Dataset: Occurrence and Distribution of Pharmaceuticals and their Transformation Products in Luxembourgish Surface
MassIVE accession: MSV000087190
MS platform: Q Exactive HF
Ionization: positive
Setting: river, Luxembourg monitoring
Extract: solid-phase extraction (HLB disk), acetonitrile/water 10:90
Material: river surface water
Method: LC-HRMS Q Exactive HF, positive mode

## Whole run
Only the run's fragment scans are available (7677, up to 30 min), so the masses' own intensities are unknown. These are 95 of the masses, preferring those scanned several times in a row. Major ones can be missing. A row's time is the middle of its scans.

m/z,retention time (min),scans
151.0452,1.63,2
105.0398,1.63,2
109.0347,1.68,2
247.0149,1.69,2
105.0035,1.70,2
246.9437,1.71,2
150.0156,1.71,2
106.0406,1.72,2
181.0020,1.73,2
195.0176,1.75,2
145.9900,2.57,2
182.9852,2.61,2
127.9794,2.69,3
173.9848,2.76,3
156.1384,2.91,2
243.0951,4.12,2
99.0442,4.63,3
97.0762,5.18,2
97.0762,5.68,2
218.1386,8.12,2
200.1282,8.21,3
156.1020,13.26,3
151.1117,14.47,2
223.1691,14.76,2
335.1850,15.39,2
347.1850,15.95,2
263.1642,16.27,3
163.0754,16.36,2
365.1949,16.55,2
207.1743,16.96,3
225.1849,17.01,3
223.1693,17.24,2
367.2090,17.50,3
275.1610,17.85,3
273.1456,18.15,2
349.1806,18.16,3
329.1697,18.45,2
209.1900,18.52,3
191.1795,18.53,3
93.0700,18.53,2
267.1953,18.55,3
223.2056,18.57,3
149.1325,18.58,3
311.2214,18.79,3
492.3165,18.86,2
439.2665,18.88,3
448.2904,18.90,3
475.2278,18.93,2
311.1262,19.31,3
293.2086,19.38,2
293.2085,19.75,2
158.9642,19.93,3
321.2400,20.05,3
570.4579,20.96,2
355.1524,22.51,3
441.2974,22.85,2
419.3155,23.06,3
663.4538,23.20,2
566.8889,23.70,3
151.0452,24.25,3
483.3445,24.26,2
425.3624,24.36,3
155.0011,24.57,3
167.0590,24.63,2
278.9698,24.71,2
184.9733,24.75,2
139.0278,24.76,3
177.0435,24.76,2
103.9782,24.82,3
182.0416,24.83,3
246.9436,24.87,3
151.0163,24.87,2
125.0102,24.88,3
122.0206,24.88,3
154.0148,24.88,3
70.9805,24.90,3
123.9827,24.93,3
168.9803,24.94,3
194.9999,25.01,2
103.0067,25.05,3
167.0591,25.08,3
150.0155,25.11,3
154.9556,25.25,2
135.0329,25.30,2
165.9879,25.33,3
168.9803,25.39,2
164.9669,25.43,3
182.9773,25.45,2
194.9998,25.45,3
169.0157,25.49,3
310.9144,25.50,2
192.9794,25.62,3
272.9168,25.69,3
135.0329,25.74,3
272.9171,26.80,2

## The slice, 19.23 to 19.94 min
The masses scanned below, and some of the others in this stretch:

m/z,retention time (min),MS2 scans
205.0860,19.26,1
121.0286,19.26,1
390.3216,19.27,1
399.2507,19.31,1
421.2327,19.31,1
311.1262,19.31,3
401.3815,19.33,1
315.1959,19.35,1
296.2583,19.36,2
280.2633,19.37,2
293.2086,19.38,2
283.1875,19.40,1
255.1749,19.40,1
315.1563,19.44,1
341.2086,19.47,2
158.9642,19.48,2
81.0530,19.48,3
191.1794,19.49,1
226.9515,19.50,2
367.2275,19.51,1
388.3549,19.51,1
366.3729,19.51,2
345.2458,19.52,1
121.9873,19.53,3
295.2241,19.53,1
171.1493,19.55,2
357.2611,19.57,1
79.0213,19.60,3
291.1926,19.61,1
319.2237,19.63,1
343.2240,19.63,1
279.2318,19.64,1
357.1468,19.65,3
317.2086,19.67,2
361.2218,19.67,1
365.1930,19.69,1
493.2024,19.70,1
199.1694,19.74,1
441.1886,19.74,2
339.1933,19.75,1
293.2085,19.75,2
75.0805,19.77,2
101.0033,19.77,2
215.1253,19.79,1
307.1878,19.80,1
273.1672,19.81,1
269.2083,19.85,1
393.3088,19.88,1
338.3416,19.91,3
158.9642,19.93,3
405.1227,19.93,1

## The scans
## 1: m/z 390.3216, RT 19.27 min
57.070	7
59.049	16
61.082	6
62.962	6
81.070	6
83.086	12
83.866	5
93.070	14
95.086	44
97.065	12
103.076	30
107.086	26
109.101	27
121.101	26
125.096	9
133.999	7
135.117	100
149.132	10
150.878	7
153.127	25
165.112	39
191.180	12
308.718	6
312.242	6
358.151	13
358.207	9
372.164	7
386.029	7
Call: Likely formula C21H40O5 ([M+NH4]+, ion C21H44NO5+).
Fragment ions: 57.070 C4H9+; 59.049 C3H7O+; 81.070 C6H9+; 83.086 C6H11+; 93.070 C7H9+; 95.086 C7H11+; 97.065 C6H9O+; 103.076 C5H11O2+; 107.086 C8H11+; 109.101 C8H13+; 121.101 C9H13+; 125.096 C8H13O+; 135.117 C10H15+; 149.132 C11H17+; 153.127 C10H17O+; 165.112 C7H17O4+; 191.180 C14H23+

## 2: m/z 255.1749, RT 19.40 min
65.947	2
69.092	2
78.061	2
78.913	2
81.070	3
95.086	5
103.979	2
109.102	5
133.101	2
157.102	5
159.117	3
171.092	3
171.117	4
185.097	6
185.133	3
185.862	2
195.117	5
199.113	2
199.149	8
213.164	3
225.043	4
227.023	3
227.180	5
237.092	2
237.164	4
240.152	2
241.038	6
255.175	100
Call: Ion formula probably C18H23O+. Possibly formed in the source.
Fragment ions: 81.070 C6H9+; 95.086 C7H11+; 109.102 C8H13+; 133.101 C10H13+; 157.102 C12H13+ (C6H10O lost); 159.117 C12H15+ (C6H8O lost); 171.117 C13H15+ (C5H8O lost); 185.097 C13H13O+ (C5H10 lost); 185.133 C14H17+ (C4H6O lost); 195.117 C15H15+ (C3H8O lost); 199.113 C14H15O+ (C4H8 lost); 199.149 C15H19+ (C3H4O lost); 213.164 C16H21+ (C2H2O lost); 227.180 C17H23+ (CO lost); 237.164 C18H21+ (H2O lost); 255.175 C18H23O+ precursor

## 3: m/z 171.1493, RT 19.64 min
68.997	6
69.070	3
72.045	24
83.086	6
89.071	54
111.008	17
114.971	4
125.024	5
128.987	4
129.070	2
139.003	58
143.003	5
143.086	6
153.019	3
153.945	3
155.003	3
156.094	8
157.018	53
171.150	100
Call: Ion formula probably C9H19N2O+.

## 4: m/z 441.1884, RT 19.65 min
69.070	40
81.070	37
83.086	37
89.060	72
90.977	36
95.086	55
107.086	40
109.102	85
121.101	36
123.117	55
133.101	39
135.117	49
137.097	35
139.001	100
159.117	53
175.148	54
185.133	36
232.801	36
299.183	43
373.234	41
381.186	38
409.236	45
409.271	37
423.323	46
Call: Ion formula probably C23H30NaO7+.
Fragment ions: 69.070 C5H9+; 81.070 C6H9+; 83.086 C6H11+; 89.060 C4H9O2+; 95.086 C7H11+; 107.086 C8H11+; 109.102 C8H13+; 121.101 C9H13+; 123.117 C9H15+; 133.101 C10H13+; 135.117 C10H15+; 137.097 C9H13O+; 139.001 C4H4NaO4+; 159.117 C12H15+; 175.148 C13H19+; 185.133 C14H17+

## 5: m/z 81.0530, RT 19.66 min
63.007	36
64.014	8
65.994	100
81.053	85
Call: Ion formula probably C5H6N+. What was isolated is the M+1 isotope of that ion.

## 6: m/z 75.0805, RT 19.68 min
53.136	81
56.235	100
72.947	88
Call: Ion formula probably C4H11O+. A better scan would help confirm this.

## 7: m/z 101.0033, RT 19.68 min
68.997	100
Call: Composition C2H6NaOS+; not identified further. This ion alone may not settle the call. Some main peaks are unassigned, so the spectrum may be mixed.

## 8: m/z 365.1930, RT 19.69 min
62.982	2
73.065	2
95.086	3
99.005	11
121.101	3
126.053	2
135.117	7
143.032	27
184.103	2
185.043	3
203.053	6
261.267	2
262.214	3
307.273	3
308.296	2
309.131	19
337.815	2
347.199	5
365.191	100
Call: Precursor loses C4H8 to 309.131. Fragments with one fitting formula: 135.117 C10H15+, 121.101 C9H13+, 95.086 C7H11+, 73.065 C4H9O+.

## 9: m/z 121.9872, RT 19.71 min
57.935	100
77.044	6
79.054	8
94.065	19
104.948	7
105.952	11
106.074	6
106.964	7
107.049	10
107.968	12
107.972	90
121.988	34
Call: Likely inorganic or metal-containing ion.

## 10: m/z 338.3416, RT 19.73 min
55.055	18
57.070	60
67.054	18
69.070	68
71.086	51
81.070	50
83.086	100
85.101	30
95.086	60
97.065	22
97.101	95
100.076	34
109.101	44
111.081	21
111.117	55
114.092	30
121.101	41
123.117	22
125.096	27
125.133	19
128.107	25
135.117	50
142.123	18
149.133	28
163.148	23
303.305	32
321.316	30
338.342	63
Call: Likely formula C22H43NO ([M+H]+, ion C22H44NO+). Class: Fatty Acyls.
Fragment ions: 55.055 C4H7+; 57.070 C4H9+; 67.054 C5H7+; 69.070 C5H9+; 71.086 C5H11+; 81.070 C6H9+; 83.086 C6H11+; 85.101 C6H13+; 95.086 C7H11+; 97.065 C6H9O+; 97.101 C7H13+; 100.076 C5H10NO+; 109.101 C8H13+; 111.081 C7H11O+; 111.117 C8H15+; 114.092 C6H12NO+; 121.101 C9H13+; 123.117 C9H15+; 125.096 C8H13O+; 125.133 C9H17+; 128.107 C7H14NO+; 135.117 C10H15+; 142.123 C8H16NO+; 149.133 C11H17+; 163.148 C12H19+; 303.305 C22H39+ (H2O + NH3 lost); 321.316 C22H41O+ (NH3 lost); 338.342 C22H44NO+ precursor

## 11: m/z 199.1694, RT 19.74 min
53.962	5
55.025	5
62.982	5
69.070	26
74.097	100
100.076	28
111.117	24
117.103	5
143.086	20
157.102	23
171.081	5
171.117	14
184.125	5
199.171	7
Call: Composition C12H23O2+; not identified further. A better scan would help confirm this.

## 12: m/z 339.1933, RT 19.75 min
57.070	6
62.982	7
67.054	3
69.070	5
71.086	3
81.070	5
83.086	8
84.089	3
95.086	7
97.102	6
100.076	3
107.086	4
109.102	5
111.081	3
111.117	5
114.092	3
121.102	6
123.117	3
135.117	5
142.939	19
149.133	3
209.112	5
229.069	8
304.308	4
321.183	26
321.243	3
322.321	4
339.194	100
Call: Likely formula C20H28O3 ([M+Na]+, ion C20H28NaO3+).
Chance of each structure for C20H28O3 [M+Na]+: CC(C)(O)c1ccc2c(c1)CCC1C(C)(C(=O)O)CCCC21C (0.17); Pisiferic acid, CC(C)c1cc2c(cc1O)C1(C(=O)O)CCCC(C)(C)C1CC2 (0.12); not listed (0.71)
Fragment ions: 57.070 C4H9+; 67.054 C5H7+; 69.070 C5H9+; 71.086 C5H11+; 81.070 C6H9+; 83.086 C6H11+; 95.086 C7H11+; 97.102 C7H13+; 107.086 C8H11+; 109.102 C8H13+; 111.081 C7H11O+; 111.117 C8H15+; 121.102 C9H13+; 123.117 C9H15+; 135.117 C10H15+; 149.133 C11H17+; 321.183 C20H26NaO2+ (H2O lost); 339.194 C20H28NaO3+ precursor

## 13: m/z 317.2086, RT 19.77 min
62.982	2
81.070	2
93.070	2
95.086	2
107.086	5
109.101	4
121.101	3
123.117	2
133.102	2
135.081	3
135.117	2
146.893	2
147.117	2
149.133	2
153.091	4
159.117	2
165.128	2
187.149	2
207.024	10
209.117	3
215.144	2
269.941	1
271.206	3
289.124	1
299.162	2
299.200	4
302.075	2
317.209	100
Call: Likely formula C18H30O3 ([M+Na]+, ion C18H30NaO3+). A better scan would help confirm this.
Fragment ions: 81.070 C6H9+; 93.070 C7H9+; 95.086 C7H11+; 107.086 C8H11+; 109.101 C8H13+; 121.101 C9H13+; 123.117 C9H15+; 133.102 C10H13+; 135.081 C9H11O+; 135.117 C10H15+; 147.117 C11H15+; 149.133 C11H17+; 153.091 C9H13O2+; 159.117 C12H15+; 165.128 C11H17O+; 187.149 C14H19+; 209.117 C12H17O3+; 215.144 C15H19O+; 317.209 C18H30NaO3+ precursor

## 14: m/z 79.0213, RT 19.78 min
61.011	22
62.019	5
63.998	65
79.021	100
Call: Dimethyl sulfoxide, C[S+](C)[O-]; C2H6OS, [M+H]+. No standard was run.
Chance of each structure for C2H6OS [M+H]+: Dimethyl sulfoxide, C[S+](C)[O-] (0.90); not listed (0.10)
Fragment ions: 61.011 C2H5S+ (H2O lost); 79.021 C2H7OS+ precursor

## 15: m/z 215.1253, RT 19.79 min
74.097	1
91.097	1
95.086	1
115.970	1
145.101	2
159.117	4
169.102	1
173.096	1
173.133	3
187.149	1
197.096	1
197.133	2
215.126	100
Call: Fragments with one fitting formula: 74.097 C4H12N+.

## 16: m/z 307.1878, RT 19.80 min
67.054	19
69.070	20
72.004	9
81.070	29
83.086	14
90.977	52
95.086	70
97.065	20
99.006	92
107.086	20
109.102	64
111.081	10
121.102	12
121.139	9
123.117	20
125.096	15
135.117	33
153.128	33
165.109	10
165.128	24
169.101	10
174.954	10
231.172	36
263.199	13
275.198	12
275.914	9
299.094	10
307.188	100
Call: Precursor loses CO2 to 263.199. Fragments with one fitting formula: 165.128 C11H17O+, 153.128 C10H17O+, 135.117 C10H15+, 125.096 C8H13O+, 123.117 C9H15+, 121.102 C9H13+, 111.081 C7H11O+, 109.102 C8H13+, 107.086 C8H11+, 97.065 C6H9O+, 95.086 C7H11+, 83.086 C6H11+, 81.070 C6H9+, 69.070 C5H9+, 67.054 C5H7+.

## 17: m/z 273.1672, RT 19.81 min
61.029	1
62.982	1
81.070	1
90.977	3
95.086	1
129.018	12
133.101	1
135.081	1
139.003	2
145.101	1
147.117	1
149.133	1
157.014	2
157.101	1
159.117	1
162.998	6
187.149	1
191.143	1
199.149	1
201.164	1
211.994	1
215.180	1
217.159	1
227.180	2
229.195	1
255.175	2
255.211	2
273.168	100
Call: Fragments with one fitting formula: 159.117 C12H15+, 157.101 C12H13+, 149.133 C11H17+, 147.117 C11H15+, 145.101 C11H13+, 133.101 C10H13+, 95.086 C7H11+, 81.070 C6H9+, 61.029 C2H5O2+.

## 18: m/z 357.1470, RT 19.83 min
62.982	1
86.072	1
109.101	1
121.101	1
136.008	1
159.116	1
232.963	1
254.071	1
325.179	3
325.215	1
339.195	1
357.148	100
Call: Fragments with one fitting formula: 121.101 C9H13+, 109.101 C8H13+.

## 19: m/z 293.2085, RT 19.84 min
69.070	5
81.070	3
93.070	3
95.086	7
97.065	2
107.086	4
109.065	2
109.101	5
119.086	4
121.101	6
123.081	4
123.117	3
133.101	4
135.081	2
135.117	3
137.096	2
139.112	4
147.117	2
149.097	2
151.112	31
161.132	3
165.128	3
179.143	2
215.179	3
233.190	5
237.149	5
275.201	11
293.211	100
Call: Fragments with one fitting formula: 139.112 C9H15O+, 123.117 C9H15+, 109.101 C8H13+, 97.065 C6H9O+, 95.086 C7H11+, 93.070 C7H9+, 81.070 C6H9+, 69.070 C5H9+.

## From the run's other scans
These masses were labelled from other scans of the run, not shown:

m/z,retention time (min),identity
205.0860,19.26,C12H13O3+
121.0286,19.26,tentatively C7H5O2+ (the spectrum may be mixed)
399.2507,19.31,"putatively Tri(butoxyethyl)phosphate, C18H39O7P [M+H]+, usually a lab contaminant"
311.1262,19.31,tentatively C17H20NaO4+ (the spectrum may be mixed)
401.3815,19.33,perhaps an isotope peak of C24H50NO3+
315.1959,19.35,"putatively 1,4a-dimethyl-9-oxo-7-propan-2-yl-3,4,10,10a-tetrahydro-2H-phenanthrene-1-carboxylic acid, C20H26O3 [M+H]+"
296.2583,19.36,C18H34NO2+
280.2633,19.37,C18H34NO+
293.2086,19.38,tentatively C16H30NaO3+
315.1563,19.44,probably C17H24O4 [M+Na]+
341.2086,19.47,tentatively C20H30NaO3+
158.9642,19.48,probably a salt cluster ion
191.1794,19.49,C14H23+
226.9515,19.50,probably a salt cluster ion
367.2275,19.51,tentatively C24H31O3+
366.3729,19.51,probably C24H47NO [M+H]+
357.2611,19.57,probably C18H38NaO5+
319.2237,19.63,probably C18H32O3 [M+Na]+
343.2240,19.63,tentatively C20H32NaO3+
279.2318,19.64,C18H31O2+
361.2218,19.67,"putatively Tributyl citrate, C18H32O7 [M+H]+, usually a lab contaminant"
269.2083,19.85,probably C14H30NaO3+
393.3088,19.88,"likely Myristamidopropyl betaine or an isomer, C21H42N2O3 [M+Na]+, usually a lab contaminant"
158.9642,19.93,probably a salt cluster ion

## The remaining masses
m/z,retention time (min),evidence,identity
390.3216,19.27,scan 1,probably C21H40O5 [M+NH4]+
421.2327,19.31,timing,"probably [M+Na]+ of the molecule that gives 399.2507 (putatively Tri(butoxyethyl)phosphate), usually a lab contaminant"
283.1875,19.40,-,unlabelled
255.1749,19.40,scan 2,tentatively C18H23O+
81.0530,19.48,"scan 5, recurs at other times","perhaps an isotope peak of C5H6N+ (perhaps background, or a peak's tail)"
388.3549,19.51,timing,probably [M+Na]+ of the molecule that gives 366.3729 (C24H47NO)
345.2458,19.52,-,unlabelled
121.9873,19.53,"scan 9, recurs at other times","probably an inorganic or metal-containing ion (perhaps background, or a peak's tail)"
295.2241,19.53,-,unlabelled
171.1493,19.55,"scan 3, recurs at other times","tentatively C9H19N2O+ (perhaps background, or a peak's tail)"
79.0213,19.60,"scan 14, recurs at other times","Dimethyl sulfoxide, C2H6OS [M+H]+, usually a lab contaminant (perhaps background, or a peak's tail)"
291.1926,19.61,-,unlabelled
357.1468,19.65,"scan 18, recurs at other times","unlabelled (perhaps background, or a peak's tail)"
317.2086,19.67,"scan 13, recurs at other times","probably C18H30O3 [M+Na]+ (perhaps background, or a peak's tail)"
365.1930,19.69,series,"likely an ethoxylated polymer, one of a series with steps of C2H4O"
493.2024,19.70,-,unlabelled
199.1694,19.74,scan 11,probably C12H23O2+
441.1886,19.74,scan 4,tentatively C23H30NaO7+
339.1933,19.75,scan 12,probably C20H28O3 [M+Na]+
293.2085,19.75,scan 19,unlabelled
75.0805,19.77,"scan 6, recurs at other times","tentatively C4H11O+ (perhaps background, or a peak's tail)"
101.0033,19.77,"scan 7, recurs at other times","probably C2H6NaOS+ (the spectrum may be mixed) (perhaps background, or a peak's tail)"
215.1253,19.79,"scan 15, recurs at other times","unlabelled (perhaps background, or a peak's tail)"
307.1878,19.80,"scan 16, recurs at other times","unlabelled (perhaps background, or a peak's tail)"
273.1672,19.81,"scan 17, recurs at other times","unlabelled (perhaps background, or a peak's tail)"
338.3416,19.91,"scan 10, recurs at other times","probably C22H43NO [M+H]+ (perhaps background, or a peak's tail)"
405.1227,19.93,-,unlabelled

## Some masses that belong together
- At 19.31 min, 2 masses probably come from one molecule, putatively Tri(butoxyethyl)phosphate (C18H39O7P), usually a lab contaminant: 399.2507 [M+H]+ and 421.2327 [M+Na]+.
- At 19.51 min, 2 masses probably come from one molecule, C24H47NO: 366.3729 [M+H]+ and 388.3549 [M+Na]+.